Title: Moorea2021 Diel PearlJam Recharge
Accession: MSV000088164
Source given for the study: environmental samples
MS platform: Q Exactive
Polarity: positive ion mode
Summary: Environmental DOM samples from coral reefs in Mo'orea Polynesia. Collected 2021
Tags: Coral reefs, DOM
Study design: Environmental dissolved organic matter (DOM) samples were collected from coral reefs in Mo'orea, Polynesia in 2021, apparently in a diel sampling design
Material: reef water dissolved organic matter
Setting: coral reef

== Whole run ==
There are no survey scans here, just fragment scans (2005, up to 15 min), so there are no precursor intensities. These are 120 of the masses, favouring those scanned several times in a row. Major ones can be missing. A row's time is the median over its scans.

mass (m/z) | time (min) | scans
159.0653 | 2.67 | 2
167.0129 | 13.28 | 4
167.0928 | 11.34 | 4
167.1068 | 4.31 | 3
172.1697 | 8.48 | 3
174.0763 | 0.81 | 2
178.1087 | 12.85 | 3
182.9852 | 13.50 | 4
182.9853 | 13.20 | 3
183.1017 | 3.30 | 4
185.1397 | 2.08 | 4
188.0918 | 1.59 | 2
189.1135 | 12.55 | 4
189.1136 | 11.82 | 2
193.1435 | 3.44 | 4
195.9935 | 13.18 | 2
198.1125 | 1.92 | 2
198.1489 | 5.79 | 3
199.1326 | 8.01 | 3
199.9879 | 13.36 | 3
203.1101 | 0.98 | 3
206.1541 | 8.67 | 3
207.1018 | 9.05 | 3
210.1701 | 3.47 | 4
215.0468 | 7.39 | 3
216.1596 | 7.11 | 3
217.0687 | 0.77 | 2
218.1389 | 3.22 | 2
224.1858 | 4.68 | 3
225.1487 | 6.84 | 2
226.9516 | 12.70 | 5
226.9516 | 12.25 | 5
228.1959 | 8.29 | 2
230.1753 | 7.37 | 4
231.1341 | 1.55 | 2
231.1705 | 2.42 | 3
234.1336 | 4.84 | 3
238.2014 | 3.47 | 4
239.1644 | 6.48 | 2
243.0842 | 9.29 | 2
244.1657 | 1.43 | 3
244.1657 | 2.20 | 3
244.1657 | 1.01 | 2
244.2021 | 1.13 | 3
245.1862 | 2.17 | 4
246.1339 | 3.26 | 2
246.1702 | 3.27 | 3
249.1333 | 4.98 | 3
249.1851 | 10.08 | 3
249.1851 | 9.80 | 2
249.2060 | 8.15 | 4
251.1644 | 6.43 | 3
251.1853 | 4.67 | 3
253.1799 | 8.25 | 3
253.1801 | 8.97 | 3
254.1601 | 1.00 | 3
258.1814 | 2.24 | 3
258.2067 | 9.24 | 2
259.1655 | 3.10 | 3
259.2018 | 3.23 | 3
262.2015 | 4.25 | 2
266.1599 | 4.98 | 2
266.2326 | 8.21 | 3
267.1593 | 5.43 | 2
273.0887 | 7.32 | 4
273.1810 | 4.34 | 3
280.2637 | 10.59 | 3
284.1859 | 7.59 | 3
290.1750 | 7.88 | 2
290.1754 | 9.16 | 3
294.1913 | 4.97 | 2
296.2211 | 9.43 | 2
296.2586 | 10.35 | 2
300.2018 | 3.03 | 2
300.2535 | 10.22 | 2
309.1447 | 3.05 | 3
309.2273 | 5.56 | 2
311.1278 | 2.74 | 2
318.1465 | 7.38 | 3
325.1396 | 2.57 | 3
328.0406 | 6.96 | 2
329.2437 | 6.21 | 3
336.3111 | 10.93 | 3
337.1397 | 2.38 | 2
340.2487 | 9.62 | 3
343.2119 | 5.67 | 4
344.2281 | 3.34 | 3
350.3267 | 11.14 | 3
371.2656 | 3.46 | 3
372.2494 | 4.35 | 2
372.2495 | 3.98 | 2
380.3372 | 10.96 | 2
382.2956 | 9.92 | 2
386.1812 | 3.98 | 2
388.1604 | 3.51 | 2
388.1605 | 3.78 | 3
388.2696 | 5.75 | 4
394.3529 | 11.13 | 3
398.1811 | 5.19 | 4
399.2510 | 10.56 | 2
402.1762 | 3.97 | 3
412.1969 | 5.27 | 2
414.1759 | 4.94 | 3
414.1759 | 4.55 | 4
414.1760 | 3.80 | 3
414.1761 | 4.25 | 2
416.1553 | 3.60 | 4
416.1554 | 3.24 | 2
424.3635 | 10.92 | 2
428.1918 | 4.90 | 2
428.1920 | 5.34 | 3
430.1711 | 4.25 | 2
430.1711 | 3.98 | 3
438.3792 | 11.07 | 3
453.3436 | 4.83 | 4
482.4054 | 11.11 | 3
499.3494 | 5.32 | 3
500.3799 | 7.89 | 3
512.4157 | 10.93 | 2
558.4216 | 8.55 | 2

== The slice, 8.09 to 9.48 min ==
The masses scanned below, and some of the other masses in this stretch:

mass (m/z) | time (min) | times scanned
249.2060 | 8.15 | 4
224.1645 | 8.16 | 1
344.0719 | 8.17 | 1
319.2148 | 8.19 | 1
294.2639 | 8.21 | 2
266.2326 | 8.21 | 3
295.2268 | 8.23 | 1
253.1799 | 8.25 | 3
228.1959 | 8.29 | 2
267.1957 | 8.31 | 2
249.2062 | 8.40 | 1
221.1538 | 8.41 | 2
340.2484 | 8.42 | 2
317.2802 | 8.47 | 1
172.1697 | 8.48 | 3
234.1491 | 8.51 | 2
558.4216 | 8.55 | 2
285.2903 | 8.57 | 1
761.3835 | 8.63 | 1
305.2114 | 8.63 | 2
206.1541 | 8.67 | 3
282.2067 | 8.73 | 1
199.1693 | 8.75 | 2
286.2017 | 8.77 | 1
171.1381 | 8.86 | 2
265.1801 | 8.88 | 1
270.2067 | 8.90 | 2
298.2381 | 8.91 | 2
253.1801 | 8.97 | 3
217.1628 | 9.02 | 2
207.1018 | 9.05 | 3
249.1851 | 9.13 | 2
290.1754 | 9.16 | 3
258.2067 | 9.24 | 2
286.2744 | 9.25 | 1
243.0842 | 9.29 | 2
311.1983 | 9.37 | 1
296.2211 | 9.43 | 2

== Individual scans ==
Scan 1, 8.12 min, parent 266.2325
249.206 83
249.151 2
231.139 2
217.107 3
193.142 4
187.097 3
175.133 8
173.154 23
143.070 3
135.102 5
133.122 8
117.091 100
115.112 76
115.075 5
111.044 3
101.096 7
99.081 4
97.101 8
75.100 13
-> Tentatively Tri(propylene glycol) butyl ether, CCCCOCC(C)OCC(C)OCC(C)O or a related isomer (C13H28O4, [M+NH4]+). Class: Organooxygen compounds.
Peak formulas, by exact mass: 97.101: C7H13+ | 99.081: C6H11O+ | 101.096: C6H13O+ | 115.075: C6H11O2+ | 115.112: C7H15O+ | 117.091: C6H13O2+ | 133.122: C7H17O2+ (loss of C6H15NO2) | 135.102: C6H15O3+ (loss of C7H17NO) | 173.154: C10H21O2+ | 249.206: C13H29O4+ (loss of NH3)

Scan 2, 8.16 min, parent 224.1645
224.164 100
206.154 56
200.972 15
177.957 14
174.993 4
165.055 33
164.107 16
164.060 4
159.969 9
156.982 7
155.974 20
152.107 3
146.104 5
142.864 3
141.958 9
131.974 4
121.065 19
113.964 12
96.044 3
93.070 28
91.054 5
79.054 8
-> C13H22NO2+; most likely C13H21NO2 as [M+H]+. No structure assigned.
Peak formulas, by exact mass: 79.054: C6H7+ (loss of C7H15NO2) | 91.054: C7H7+ (loss of C6H15NO2) | 93.070: C7H9+ (loss of C6H13NO2) | 96.044: C5H6NO+ (loss of C8H16O) | 121.065: C8H9O+ (loss of C5H13NO) | 152.107: C9H14NO+ (loss of C4H8O) | 164.107: C10H14NO+ (loss of C3H8O) | 206.154: C13H20NO+ (loss of H2O) | 224.164: precursor

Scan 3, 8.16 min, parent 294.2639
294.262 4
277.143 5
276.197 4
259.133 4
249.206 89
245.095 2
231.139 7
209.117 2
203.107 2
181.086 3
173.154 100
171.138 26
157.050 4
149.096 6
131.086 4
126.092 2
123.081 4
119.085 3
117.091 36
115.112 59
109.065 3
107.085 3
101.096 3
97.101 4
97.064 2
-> C15H36NO4+; most likely C15H32O4 as [M+NH4]+. No structure assigned.
Structure candidates for C15H32O4 [M+NH4]+, most likely first: 1-[2-[2-(2-ethoxypropoxy)propoxy]propoxy]butane, CCCCOCC(C)OCC(C)OCC(C)OCC 11% | something else 89%
Peak formulas, by exact mass: 97.101: C7H13+ | 115.112: C7H15O+ | 117.091: C6H13O2+ | 249.206: C13H29O4+ (loss of C2H7N) | 294.262: precursor

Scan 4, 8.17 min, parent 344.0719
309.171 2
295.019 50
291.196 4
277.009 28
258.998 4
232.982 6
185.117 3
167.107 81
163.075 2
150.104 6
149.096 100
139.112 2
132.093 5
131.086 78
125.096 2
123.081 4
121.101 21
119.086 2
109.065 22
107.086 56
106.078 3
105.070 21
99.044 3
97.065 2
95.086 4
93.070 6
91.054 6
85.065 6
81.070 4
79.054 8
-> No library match. Formula candidates: C15H19ClNO4S+ 0.12. Small ions: 131.086 C10H11+, 121.101 C9H13+, 109.065 C7H9O+, 107.086 C8H11+, 105.070 C8H9+, 93.070 C7H9+, 91.054 C7H7+, 85.065 C5H9O+, 79.054 C6H7+.

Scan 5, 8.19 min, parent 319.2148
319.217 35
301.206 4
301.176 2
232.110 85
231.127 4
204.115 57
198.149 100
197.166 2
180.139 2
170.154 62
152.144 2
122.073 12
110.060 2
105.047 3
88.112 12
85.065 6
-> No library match. Formula candidates: C16H32ClN2O2+ 0.10. Small ions: 170.154 C10H20NO+, 88.112 C5H14N+, 85.065 C5H9O+.

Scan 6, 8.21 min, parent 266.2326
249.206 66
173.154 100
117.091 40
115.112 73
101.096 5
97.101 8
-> [M+NH4]+ of C13H28O4, probably Tri(propylene glycol) butyl ether, CCCCOCC(C)OCC(C)OCC(C)O.
Structure candidates for C13H28O4 [M+NH4]+, most likely first: Tri(propylene glycol) butyl ether, CCCCOCC(C)OCC(C)OCC(C)O 71% | 3-[3-(3-butoxypropoxy)propoxy]propan-1-ol, CCCCOCCCOCCCOCCCO 8% | something else 21%
Peak formulas, by exact mass: 97.101: C7H13+ | 101.096: C6H13O+ | 115.112: C7H15O+ (piece *C(C)COCCCC) | 117.091: C6H13O2+ (piece *CC(C)OCC(C)O) | 173.154: C10H21O2+ (piece *C(C)COC(C)COCCCC) | 249.206: C13H29O4+ (loss of NH3)

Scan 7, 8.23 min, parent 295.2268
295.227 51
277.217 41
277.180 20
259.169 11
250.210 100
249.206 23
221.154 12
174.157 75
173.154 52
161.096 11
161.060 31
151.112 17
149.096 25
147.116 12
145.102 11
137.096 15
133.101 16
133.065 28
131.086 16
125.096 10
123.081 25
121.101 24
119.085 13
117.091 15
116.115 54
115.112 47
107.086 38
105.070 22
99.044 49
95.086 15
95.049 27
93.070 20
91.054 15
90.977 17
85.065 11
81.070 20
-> C18H31O3+; most likely C18H30O3 as [M+H]+. No structure assigned.
Peak formulas, by exact mass: 81.070: C6H9+ | 85.065: C5H9O+ | 91.054: C7H7+ | 93.070: C7H9+ | 95.049: C6H7O+ | 95.086: C7H11+ | 99.044: C5H7O2+ (loss of C13H24O) | 105.070: C8H9+ (loss of C10H22O3) | 107.086: C8H11+ (loss of C10H20O3) | 115.112: C7H15O+ (loss of C11H16O2) | 117.091: C6H13O2+ (loss of C12H18O) | 119.085: C9H11+ (loss of C9H20O3) | 121.101: C9H13+ (loss of C9H18O3) | 123.081: C8H11O+ (loss of C10H20O2) | 125.096: C8H13O+ (loss of C10H18O2) | 131.086: C10H11+ | 133.065: C9H9O+ | 133.101: C10H13+ (loss of C8H18O3) | 137.096: C9H13O+ (loss of C9H18O2) | 145.102: C11H13+ | 147.116: C11H15+ (loss of C7H16O3) | 149.096: C10H13O+ (loss of C8H18O2) | 151.112: C10H15O+ (loss of C8H16O2) | 161.096: C11H13O+ | 173.154: C10H21O2+ (loss of C8H10O) | 221.154: C14H21O2+ (loss of C4H10O) | 277.217: C18H29O2+ (loss of H2O) | 295.227: precursor

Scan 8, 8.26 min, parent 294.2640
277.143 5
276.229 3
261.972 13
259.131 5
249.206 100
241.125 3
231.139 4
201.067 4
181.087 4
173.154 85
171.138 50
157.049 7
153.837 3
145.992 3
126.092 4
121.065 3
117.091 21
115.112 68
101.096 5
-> C15H36NO4+; most likely C15H32O4 as [M+NH4]+. No structure assigned.
Structure candidates for C15H32O4 [M+NH4]+, most likely first: 1-[2-[2-(2-ethoxypropoxy)propoxy]propoxy]butane, CCCCOCC(C)OCC(C)OCC(C)OCC 11% | something else 89%
Peak formulas, by exact mass: 101.096: C6H13O+ | 115.112: C7H15O+ | 117.091: C6H13O2+ | 249.206: C13H29O4+ (loss of C2H7N)

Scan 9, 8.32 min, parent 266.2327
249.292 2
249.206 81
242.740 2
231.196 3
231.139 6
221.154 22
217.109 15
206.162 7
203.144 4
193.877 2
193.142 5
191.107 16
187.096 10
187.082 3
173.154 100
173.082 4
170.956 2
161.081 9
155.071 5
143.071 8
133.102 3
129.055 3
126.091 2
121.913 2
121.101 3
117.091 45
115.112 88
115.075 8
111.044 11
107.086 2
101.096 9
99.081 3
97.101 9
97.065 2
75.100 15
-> [M+NH4]+ of C13H28O4; best candidate, uncertain: Tri(propylene glycol) butyl ether, CCCCOCC(C)OCC(C)OCC(C)O.
Structure candidates for C13H28O4 [M+NH4]+, most likely first: Tri(propylene glycol) butyl ether, CCCCOCC(C)OCC(C)OCC(C)O 67% | 3-[3-(3-butoxypropoxy)propoxy]propan-1-ol, CCCCOCCCOCCCOCCCO 8% | something else 25%
Peak formulas, by exact mass: 97.101: C7H13+ | 101.096: C6H13O+ | 115.075: C6H11O2+ | 115.112: C7H15O+ | 117.091: C6H13O2+ | 173.154: C10H21O2+ | 249.206: C13H29O4+ (loss of NH3)

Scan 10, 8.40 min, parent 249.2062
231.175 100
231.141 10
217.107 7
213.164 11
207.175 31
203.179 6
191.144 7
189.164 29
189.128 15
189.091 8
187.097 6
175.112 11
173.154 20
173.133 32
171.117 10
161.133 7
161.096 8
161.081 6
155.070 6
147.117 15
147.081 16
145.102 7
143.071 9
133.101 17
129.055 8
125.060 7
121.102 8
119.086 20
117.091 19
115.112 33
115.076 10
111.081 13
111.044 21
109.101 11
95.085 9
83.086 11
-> Ion formula probably C13H29O4+. A better scan would help confirm this.

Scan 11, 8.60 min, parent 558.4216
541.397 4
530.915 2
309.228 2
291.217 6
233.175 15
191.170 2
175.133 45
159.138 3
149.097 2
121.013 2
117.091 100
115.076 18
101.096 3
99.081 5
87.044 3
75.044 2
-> [M+NH4]+ of C27H56O10; best candidate, uncertain: PPG (9), CC(O)COC(C)COC(C)COC(C)COC(C)COC(C)COC(C)COC(C)COC(C)CO. Class: Organooxygen compounds.
Structure candidates for C27H56O10 [M+NH4]+, most likely first: PPG (9), CC(O)COC(C)COC(C)COC(C)COC(C)COC(C)COC(C)COC(C)COC(C)CO 67% | something else 33%
Peak formulas, by exact mass: 99.081: C6H11O+ | 115.076: C6H11O2+ | 117.091: C6H13O2+ | 175.133: C9H19O3+ | 233.175: C12H25O4+ | 291.217: C15H31O5+

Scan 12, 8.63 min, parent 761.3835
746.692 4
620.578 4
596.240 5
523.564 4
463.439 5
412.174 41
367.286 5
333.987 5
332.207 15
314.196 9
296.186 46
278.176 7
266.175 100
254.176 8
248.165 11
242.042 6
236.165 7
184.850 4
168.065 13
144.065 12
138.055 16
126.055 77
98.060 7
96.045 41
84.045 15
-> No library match. No confident formula. Small ions: 168.065 C8H10NO3+, 144.065 C6H10NO3+, 138.055 C7H8NO2+, 126.055 C6H8NO2+, 98.060 C5H8NO+, 96.045 C5H6NO+, 84.045 C4H6NO+.

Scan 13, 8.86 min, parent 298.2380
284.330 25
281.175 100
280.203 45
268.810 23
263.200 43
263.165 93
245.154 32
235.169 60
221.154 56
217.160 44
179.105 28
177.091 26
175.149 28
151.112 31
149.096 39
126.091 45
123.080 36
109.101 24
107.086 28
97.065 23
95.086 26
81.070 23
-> Ion formula probably C17H32NO3+. A better scan would help confirm this.
Peak formulas, by exact mass: 81.070: C6H9+ | 95.086: C7H11+ | 97.065: C6H9O+ | 107.086: C8H11+ (loss of C9H21NO3) | 109.101: C8H13+ (loss of C9H19NO3) | 123.080: C8H11O+ (loss of C9H21NO2) | 126.091: C7H12NO+ (loss of C10H20O2) | 149.096: C10H13O+ | 151.112: C10H15O+ (loss of C7H17NO2) | 217.160: C15H21O+ | 221.154: C14H21O2+ | 235.169: C15H23O2+ | 263.200: C17H27O2+ (loss of H2O + NH3) | 280.203: C17H28O3+•

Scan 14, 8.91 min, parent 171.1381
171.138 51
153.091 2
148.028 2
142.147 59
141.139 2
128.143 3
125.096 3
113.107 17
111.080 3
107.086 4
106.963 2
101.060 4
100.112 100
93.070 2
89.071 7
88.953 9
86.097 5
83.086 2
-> C10H19O2+; most likely C10H18O2 as [M+H]+. No structure assigned. Much of the strong signal is not assigned to this ion.

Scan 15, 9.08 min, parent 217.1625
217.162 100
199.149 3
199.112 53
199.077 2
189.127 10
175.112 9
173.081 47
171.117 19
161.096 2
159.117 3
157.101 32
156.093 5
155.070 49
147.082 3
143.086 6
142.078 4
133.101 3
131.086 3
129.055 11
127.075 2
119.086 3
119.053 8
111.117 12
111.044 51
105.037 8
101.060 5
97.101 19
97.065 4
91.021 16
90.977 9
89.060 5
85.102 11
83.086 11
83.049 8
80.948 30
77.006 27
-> Ion formula probably C12H25OS+. This spectrum alone may not be enough to confirm it.

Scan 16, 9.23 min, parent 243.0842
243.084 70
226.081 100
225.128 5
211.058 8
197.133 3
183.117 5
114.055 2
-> C15H15OS+; most likely C15H14OS as [M+H]+. No structure assigned.
Structure candidates for C15H14OS [M+H]+, most likely first: 9,9-dimethylthioxanthene 10-oxide, CC1(C)c2ccccc2S(=O)c2ccccc21 10% | 2,7-dimethyl-9H-thioxanthene 10-oxide, Cc1ccc2c(c1)Cc1cc(C)ccc1S2=O 7% | 2-ethyl-8-methyldibenzothiophene 5-oxide, CCc1ccc2c(c1)-c1cc(C)ccc1S2=O 4% | 1,2-dimethyl-9H-thioxanthene 10-oxide, Cc1ccc2c(c1C)Cc1ccccc1S2=O 4% | something else 75%
Peak formulas, by exact mass: 183.117: C14H15+ (loss of COS) | 211.058: C14H11S+ (loss of CH4O) | 226.081: C15H14S+• | 243.084: precursor

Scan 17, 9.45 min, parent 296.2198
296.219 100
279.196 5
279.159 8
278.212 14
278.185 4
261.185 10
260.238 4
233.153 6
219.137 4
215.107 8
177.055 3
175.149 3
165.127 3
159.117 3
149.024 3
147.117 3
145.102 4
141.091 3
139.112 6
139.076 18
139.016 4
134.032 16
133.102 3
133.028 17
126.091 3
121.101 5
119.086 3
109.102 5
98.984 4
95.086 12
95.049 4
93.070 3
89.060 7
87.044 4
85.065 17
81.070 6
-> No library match. No confident formula. Small ions: 95.086 C7H11+, 93.070 C7H9+, 89.060 C4H9O2+, 87.044 C4H7O2+, 85.065 C5H9O+, 81.070 C6H9+. Possible markers: 89.060 (polyethylene glycol unit).

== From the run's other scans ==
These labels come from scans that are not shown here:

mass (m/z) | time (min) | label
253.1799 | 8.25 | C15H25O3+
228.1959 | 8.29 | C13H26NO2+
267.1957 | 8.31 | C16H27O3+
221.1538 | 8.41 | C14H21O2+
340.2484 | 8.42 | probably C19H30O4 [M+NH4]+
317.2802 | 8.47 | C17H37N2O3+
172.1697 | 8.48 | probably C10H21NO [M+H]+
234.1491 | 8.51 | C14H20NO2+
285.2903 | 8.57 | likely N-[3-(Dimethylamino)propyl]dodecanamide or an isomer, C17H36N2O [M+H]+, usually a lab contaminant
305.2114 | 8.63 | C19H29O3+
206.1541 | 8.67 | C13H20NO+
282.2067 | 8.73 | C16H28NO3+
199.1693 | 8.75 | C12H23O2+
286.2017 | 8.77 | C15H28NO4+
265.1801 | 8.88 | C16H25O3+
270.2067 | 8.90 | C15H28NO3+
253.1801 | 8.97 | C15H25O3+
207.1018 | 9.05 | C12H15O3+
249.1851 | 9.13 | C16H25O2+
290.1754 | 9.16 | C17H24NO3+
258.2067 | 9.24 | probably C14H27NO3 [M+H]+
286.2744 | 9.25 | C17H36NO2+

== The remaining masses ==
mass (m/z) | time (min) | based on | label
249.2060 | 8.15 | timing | probably [M+H]+ of the molecule that gives 266.2326 (likely Tri(propylene glycol) butyl ether), usually a lab contaminant
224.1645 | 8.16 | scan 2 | probably C13H21NO2 [M+H]+
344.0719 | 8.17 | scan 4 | no label
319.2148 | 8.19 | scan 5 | no label
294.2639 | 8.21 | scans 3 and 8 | probably C15H32O4 [M+NH4]+
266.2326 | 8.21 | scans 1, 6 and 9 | likely Tri(propylene glycol) butyl ether, C13H28O4 [M+NH4]+, usually a lab contaminant
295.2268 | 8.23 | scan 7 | probably C18H30O3 [M+H]+
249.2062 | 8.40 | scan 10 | tentatively C13H29O4+
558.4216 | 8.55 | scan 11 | tentatively PPG (9), C27H56O10 [M+NH4]+, usually a lab contaminant
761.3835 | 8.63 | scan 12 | no label
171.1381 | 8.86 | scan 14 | probably C10H18O2 [M+H]+ (the spectrum may be mixed)
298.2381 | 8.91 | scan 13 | tentatively C17H32NO3+
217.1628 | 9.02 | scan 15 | tentatively C12H25OS+
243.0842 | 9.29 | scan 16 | probably C15H14OS [M+H]+
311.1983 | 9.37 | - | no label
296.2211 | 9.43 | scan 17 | no label

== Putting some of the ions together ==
- At 8.21 min, 2 masses probably come from one molecule, likely Tri(propylene glycol) butyl ether (C13H28O4), usually a lab contaminant: 266.2326 [M+NH4]+ and 249.2060 [M+H]+.